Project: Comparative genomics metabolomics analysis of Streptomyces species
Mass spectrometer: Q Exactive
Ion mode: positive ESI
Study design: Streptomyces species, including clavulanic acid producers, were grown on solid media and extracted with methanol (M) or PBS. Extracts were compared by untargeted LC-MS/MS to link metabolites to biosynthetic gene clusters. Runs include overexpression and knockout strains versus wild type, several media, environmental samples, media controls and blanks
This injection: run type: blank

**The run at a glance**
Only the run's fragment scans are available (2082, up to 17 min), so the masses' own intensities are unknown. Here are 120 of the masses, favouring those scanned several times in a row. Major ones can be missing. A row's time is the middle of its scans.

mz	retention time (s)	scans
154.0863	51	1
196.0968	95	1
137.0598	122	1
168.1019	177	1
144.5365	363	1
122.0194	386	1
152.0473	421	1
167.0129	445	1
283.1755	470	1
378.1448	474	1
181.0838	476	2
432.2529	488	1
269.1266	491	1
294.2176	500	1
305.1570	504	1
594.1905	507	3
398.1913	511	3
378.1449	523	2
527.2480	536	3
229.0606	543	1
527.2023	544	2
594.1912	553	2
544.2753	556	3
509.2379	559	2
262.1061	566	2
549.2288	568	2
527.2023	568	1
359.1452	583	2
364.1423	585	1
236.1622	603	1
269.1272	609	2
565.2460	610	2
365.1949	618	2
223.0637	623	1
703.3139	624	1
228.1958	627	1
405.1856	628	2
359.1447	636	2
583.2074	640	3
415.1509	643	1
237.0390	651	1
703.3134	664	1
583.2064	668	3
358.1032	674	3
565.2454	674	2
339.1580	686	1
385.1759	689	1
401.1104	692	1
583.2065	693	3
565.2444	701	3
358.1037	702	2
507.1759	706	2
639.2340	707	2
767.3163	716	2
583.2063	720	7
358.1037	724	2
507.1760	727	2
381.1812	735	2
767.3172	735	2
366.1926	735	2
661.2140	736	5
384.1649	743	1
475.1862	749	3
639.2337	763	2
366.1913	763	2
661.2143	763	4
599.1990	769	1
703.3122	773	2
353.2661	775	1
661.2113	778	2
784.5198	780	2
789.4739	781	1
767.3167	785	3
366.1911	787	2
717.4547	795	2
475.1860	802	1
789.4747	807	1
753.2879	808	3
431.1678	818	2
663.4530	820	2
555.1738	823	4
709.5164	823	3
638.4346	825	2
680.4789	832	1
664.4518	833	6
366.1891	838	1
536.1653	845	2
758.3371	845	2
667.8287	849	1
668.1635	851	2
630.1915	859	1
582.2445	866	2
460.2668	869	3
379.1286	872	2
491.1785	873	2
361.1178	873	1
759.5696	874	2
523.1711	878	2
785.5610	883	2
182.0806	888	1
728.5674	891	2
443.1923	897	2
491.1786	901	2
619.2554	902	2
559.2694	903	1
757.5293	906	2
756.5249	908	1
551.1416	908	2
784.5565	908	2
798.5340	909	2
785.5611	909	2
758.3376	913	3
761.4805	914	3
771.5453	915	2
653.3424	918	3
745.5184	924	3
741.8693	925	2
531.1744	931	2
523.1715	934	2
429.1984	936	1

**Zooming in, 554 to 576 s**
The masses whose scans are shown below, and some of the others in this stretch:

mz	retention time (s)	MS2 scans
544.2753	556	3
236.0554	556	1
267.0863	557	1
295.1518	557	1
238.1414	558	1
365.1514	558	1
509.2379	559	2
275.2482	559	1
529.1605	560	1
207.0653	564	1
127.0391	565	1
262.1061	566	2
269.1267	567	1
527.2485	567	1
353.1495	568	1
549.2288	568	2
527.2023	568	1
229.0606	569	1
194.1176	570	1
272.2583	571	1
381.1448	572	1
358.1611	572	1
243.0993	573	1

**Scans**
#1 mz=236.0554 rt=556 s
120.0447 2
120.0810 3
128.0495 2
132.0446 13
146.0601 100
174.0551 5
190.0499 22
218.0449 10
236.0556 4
C11H10NO5+; most likely C11H9NO5 as [M+H]+. No structure assigned. Confidence 0.95.
Peaks:
  132.0446: C8H6NO+ loss of C3H4O4
  146.0601: C9H8NO+ loss of C2H2O4
  174.0551: C10H8NO2+ loss of CH2O3
  190.0499: C10H8NO3+ loss of CH2O2
  218.0449: C11H8NO4+ loss of H2O
  236.0556: C11H10NO5+ precursor

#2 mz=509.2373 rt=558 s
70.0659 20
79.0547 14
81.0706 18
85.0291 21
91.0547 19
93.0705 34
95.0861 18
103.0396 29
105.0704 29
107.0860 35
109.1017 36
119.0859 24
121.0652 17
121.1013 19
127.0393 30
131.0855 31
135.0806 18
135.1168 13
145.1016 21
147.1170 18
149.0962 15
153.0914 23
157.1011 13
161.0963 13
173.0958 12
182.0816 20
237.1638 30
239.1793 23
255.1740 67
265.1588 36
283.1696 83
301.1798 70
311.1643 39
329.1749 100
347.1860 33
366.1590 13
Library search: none. Formula: undetermined. Precursor loses C6H10O5 to 347.1860, C6H12O6 to 329.1749. By mass alone: 157.1011 C12H13+, 149.0962 C10H13O+, 147.1170 C11H15+, 145.1016 C11H13+, 135.1168 C10H15+, 135.0806 C9H11O+, 131.0855 C10H11+, 127.0393 C6H7O3+, 121.1013 C9H13+, 121.0652 C8H9O+, 119.0859 C9H11+, 109.1017 C8H13+, 107.0860 C8H11+, 105.0704 C8H9+, 103.0396 C4H7O3+, 95.0861 C7H11+, 93.0705 C7H9+, 91.0547 C7H7+, 85.0291 C4H5O2+, 81.0706 C6H9+, 79.0547 C6H7+, 70.0659 C4H8N+. Often a marker: 91.0547 (benzyl or tropylium), 70.0659 (proline immonium); isomers are possible.

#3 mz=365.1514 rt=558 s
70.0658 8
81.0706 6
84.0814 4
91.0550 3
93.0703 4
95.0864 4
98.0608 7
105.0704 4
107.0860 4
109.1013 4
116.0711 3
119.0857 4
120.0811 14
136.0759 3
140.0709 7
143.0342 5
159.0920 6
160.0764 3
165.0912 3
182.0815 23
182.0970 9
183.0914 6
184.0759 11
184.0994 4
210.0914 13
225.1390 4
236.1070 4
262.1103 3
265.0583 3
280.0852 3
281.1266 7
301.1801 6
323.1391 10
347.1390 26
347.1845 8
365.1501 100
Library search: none. Formula: undetermined. By mass alone: 159.0920 C10H11N2+, 140.0709 C7H10NO2+, 136.0759 C8H10NO+, 120.0811 C8H10N+, 119.0857 C9H11+, 116.0711 C5H10NO2+, 109.1013 C8H13+, 107.0860 C8H11+, 105.0704 C8H9+, 98.0608 C5H8NO+, 95.0864 C7H11+, 93.0703 C7H9+, 91.0550 C7H7+, 84.0814 C5H10N+, 81.0706 C6H9+, 70.0658 C4H8N+. Often a marker: 159.0920 (tryptophan immonium), 120.0811 (phenylalanine immonium), 84.0814 (lysine or pipecolate immonium); isomers are possible.

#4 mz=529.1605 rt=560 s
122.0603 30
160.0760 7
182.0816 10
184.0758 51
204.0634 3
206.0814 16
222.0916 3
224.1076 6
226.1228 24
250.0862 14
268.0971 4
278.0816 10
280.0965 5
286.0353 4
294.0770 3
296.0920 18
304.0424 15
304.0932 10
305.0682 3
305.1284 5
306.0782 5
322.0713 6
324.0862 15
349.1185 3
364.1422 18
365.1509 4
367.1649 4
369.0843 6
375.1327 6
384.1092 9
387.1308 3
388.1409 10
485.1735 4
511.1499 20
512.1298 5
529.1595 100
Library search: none. Tentative formulas, best first: C29H25N2O8+ 0.87. If right, neutral C29H24N2O8, [M+H]+. Assuming C29H25N2O8+: fragment formulas: 511.1499 C29H23N2O7+, 485.1735 C28H25N2O6+, 384.1092 C20H18NO7+, 365.1509 C21H21N2O4+, 349.1185 C20H17N2O4+, 322.0713 C18H12NO5+, 306.0782 C18H12NO4+, 305.1284 C19H17N2O2+, 296.0920 C17H14NO4+, 294.0770 C17H12NO4+, 286.0353 C14H8NO6+, 278.0816 C17H12NO3+, 268.0971 C16H14NO3+, 250.0862 C16H12NO2+, 226.1228 C15H16NO+, 224.1076 C15H14NO+, 222.0916 C15H12NO+, 206.0814 C11H12NO3+, 184.0758 C12H10NO+, 182.0816 C9H12NO3+, 160.0760 C10H10NO+, 122.0603 C7H8NO+.

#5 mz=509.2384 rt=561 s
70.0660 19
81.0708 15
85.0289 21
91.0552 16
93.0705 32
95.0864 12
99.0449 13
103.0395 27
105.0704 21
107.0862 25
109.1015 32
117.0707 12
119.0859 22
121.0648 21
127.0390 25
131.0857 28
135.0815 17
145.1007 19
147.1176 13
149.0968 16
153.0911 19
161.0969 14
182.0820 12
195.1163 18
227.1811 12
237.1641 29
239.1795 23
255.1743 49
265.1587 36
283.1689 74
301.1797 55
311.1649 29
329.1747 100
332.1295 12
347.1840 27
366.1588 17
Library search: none. Formula: undetermined. Precursor loses C6H12O6 to 329.1747. By mass alone: 149.0968 C10H13O+, 147.1176 C11H15+, 135.0815 C9H11O+, 131.0857 C10H11+, 127.0390 C6H7O3+, 121.0648 C8H9O+, 119.0859 C9H11+, 117.0707 C9H9+, 109.1015 C8H13+, 107.0862 C8H11+, 105.0704 C8H9+, 103.0395 C4H7O3+, 99.0449 C5H7O2+, 95.0864 C7H11+, 93.0705 C7H9+, 85.0289 C4H5O2+, 70.0660 C4H8N+. Often a marker: 70.0660 (proline immonium); isomers are possible.

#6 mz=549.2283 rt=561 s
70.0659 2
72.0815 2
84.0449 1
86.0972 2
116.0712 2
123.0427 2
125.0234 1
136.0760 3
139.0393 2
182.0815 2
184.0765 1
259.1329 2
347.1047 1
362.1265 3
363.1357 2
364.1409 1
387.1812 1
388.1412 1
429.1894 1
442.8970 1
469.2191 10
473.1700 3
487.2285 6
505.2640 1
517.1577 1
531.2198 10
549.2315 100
C23H28F3N10O3+ fits the precursor's mass; [M+H]+ of C23H27F3N10O3. Structure not assigned.
Peaks:
  70.0659: C4H8N+
  72.0815: C4H10N+
  84.0449: C4H6NO+
  86.0972: C5H12N+
  116.0712: C5H10NO2+
  125.0234: C6H5O3+
  136.0760: C8H10NO+
  139.0393: C7H7O3+
  182.0815: C9H12NO3+
  347.1047: C13H11F2N9O+•
  362.1265: C19H16N5O3+ loss of C4H12F3N5
  363.1357: C17H14FN9+•
  364.1409: C19H18N5O3+ loss of C4H10F3N5
  531.2198: C23H26F3N10O2+ loss of H2O
  549.2315: C23H28F3N10O3+ precursor

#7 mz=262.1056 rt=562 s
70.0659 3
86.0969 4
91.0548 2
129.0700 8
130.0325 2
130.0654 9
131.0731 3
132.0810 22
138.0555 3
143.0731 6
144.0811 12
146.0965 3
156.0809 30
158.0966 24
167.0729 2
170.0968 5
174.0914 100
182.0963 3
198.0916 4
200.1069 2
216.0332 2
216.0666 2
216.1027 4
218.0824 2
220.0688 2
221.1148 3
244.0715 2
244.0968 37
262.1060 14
C14H16NO4+; most likely C14H15NO4 as [M+H]+. No structure assigned. Confidence 0.73.
Peaks:
  129.0700: C10H9+ loss of C4H7NO4
  130.0654: C9H8N+ loss of C5H8O4
  132.0810: C9H10N+ loss of C5H6O4
  144.0811: C10H10N+ loss of C4H6O4
  156.0809: C11H10N+ loss of C3H6O4
  158.0966: C11H12N+ loss of C3H4O4
  170.0968: C12H12N+ loss of C2H4O4
  174.0914: C11H12NO+ loss of C3H4O3
  198.0916: C13H12NO+ loss of CH2O2 + H2O
  244.0968: C14H14NO3+ loss of H2O
  262.1060: C14H16NO4+ precursor

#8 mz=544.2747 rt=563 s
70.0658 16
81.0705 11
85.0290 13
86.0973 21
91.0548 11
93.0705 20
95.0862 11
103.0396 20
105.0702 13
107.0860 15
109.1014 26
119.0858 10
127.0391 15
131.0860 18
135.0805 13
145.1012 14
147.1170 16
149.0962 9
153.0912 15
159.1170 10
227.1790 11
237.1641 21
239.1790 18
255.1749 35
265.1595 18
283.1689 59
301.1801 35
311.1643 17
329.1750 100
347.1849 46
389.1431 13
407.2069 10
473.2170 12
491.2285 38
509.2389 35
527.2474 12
The ion is C26H42NO11+. Confidence 0.99.
Peaks:
  81.0705: C6H9+
  85.0290: C4H5O2+
  91.0548: C7H7+
  93.0705: C7H9+
  95.0862: C7H11+
  103.0396: C4H7O3+
  105.0702: C8H9+
  107.0860: C8H11+
  109.1014: C8H13+
  119.0858: C9H11+
  127.0391: C6H7O3+
  131.0860: C10H11+
  135.0805: C9H11O+
  145.1012: C11H13+
  147.1170: C11H15+
  149.0962: C10H13O+
  153.0912: C9H13O2+
  159.1170: C12H15+
  237.1641: C18H21+
  255.1749: C18H23O+
  265.1595: C19H21O+
  301.1801: C19H25O3+
  407.2069: C22H31O7+ loss of C4H11NO4
  473.2170: C26H33O8+
  491.2285: C26H35O9+ loss of 2 H2O + NH3
  509.2389: C26H37O10+ loss of H2O + NH3

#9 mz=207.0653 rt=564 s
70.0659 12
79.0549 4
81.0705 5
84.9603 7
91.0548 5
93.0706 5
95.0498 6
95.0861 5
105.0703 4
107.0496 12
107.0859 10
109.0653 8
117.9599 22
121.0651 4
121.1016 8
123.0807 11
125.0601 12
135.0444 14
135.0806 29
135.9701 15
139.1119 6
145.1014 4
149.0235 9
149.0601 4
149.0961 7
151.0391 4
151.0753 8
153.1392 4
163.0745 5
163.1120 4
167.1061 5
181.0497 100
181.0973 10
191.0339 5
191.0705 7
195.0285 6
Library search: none. Formula: undetermined. By mass alone: 135.0806 C9H11O+, 125.0601 C7H9O2+, 109.0653 C7H9O+, 107.0496 C7H7O+, 95.0498 C6H7O+, 93.0706 C7H9+, 70.0659 C4H8N+.

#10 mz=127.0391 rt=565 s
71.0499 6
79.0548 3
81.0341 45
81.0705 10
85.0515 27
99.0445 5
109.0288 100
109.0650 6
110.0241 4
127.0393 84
The ion is C6H7O3+. Confidence 1.00. Class: Phenols.
Peaks:
  71.0499: C4H7O+ loss of C2O2
  81.0341: C5H5O+ loss of CH2O2
  99.0445: C5H7O2+ loss of CO
  109.0288: C6H5O2+ loss of H2O
  127.0393: C6H7O3+ precursor

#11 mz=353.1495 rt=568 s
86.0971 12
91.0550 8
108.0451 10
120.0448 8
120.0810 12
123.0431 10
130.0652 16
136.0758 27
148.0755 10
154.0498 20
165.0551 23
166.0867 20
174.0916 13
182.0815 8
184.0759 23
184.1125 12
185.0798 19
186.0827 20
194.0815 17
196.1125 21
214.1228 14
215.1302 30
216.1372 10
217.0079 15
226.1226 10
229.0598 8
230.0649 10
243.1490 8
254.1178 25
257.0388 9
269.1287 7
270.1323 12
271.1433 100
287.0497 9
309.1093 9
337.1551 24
C20H21N2O4+; most likely C20H20N2O4 as [M+H]+. No structure assigned. Confidence 0.77.
Peaks:
  86.0971: C5H12N+
  91.0550: C7H7+
  108.0451: C6H6NO+
  120.0448: C7H6NO+
  120.0810: C8H10N+
  130.0652: C9H8N+
  136.0758: C8H10NO+
  148.0755: C9H10NO+
  154.0498: C7H8NO3+ loss of C13H13NO
  165.0551: C9H9O3+ loss of C11H12N2O
  166.0867: C9H12NO2+ loss of C11H9NO2
  174.0916: C11H12NO+ loss of C9H9NO3
  182.0815: C9H12NO3+ loss of C11H9NO
  184.0759: C12H10NO+ loss of C8H11NO3
  184.1125: C13H14N+ loss of C7H7NO4
  194.0815: C10H12NO3+ loss of C10H9NO
  196.1125: C14H14N+ loss of C6H7NO4
  214.1228: C14H16NO+ loss of C6H5NO3
  215.1302: C14H17NO+•
  226.1226: C15H16NO+ loss of C5H5NO3
  254.1178: C16H16NO2+ loss of C4H5NO2
  269.1287: C16H17N2O2+ loss of C4H4O2

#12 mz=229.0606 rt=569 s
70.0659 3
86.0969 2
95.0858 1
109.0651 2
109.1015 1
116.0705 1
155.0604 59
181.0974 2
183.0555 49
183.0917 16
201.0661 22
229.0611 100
C12H9N2O3+; most likely C12H8N2O3 as [M+H]+. No structure assigned. Confidence 0.98.
Peaks:
  155.0604: C10H7N2+ loss of C2H2O3
  183.0555: C11H7N2O+ loss of CH2O2
  201.0661: C11H9N2O2+ loss of CO
  229.0611: C12H9N2O3+ precursor
Chance of each structure for C12H8N2O3 [M+H]+:
  19% 1-hydroxy-9H-pyrido[3,4-b]indole-3-carboxylic acid, O=C(O)c1cc2c([nH]c3ccccc32)c(O)n1
  81% none of these

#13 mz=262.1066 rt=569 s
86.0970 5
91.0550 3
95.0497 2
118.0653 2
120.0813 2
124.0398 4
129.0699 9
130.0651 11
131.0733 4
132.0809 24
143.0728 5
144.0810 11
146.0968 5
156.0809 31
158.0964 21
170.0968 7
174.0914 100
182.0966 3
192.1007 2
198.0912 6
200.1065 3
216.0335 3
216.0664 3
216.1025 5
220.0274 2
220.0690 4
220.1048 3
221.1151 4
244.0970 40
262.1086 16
C14H16NO4+; most likely C14H15NO4 as [M+H]+. No structure assigned. Confidence 0.73.
Peaks:
  124.0398: C6H6NO2+ loss of C8H10O2
  129.0699: C10H9+ loss of C4H7NO4
  130.0651: C9H8N+ loss of C5H8O4
  132.0809: C9H10N+ loss of C5H6O4
  144.0810: C10H10N+ loss of C4H6O4
  146.0968: C10H12N+ loss of C4H4O4
  156.0809: C11H10N+ loss of C3H6O4
  158.0964: C11H12N+ loss of C3H4O4
  170.0968: C12H12N+ loss of C2H4O4
  174.0914: C11H12NO+ loss of C3H4O3
  198.0912: C13H12NO+ loss of CH2O2 + H2O
  216.1025: C13H14NO2+ loss of CH2O2
  244.0970: C14H14NO3+ loss of H2O
  262.1086: C14H16NO4+ precursor

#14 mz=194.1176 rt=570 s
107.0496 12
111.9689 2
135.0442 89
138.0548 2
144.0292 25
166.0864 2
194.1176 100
The ion is C11H16NO2+. Confidence 0.99.
Peaks:
  107.0496: C7H7O+ loss of C4H9NO
  135.0442: C8H7O2+ loss of C3H9N
  194.1176: C11H16NO2+ precursor

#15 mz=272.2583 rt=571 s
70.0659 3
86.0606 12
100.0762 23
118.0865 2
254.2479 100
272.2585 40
C16H34NO2+; most likely C16H33NO2 as [M+H]+. No structure assigned. Confidence 0.80.
Peaks:
  86.0606: C4H8NO+ loss of C12H26O
  100.0762: C5H10NO+ loss of C11H24O
  254.2479: C16H32NO+ loss of H2O
  272.2585: C16H34NO2+ precursor
Chance of each structure for C16H33NO2 [M+H]+:
  11% CCCCCCCCCCCCN1CCOC(O)C1 (in silico)
  89% none of these

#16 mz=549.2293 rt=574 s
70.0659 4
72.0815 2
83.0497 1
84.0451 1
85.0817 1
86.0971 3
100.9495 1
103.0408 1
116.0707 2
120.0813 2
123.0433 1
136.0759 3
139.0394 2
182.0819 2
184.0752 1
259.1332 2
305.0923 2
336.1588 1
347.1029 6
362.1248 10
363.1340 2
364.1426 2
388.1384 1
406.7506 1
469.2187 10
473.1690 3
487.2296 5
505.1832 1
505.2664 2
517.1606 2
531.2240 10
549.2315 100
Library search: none. Formula: undetermined. By mass alone: 139.0394 C7H7O3+, 136.0759 C8H10NO+, 120.0813 C8H10N+, 116.0707 C5H10NO2+, 86.0971 C5H12N+, 84.0451 C4H6NO+, 83.0497 C5H7O+, 72.0815 C4H10N+, 70.0659 C4H8N+. Often a marker: 136.0759 (tyrosine immonium), 120.0813 (phenylalanine immonium), 70.0659 (proline immonium); isomers are possible.

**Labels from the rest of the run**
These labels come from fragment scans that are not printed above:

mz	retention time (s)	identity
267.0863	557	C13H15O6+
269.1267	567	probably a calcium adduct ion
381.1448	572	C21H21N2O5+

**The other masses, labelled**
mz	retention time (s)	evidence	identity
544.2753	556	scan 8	C26H42NO11+
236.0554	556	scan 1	probably C11H9NO5 [M+H]+
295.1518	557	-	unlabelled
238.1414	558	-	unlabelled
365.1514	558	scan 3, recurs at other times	unlabelled (perhaps background, or a peak's tail)
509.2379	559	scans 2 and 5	unlabelled
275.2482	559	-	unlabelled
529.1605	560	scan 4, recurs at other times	unlabelled (perhaps background, or a peak's tail)
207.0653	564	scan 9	unlabelled
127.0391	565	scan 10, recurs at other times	C6H7O3+ (perhaps background, or a peak's tail)
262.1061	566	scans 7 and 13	probably C14H15NO4 [M+H]+
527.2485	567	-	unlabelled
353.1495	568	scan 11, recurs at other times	probably C20H20N2O4 [M+H]+ (perhaps background, or a peak's tail)
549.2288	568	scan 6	probably C23H27F3N10O3 [M+H]+
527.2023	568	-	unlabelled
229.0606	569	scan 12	probably C12H8N2O3 [M+H]+
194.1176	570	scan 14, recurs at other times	C11H16NO2+ (perhaps background, or a peak's tail)
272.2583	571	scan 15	probably C16H33NO2 [M+H]+
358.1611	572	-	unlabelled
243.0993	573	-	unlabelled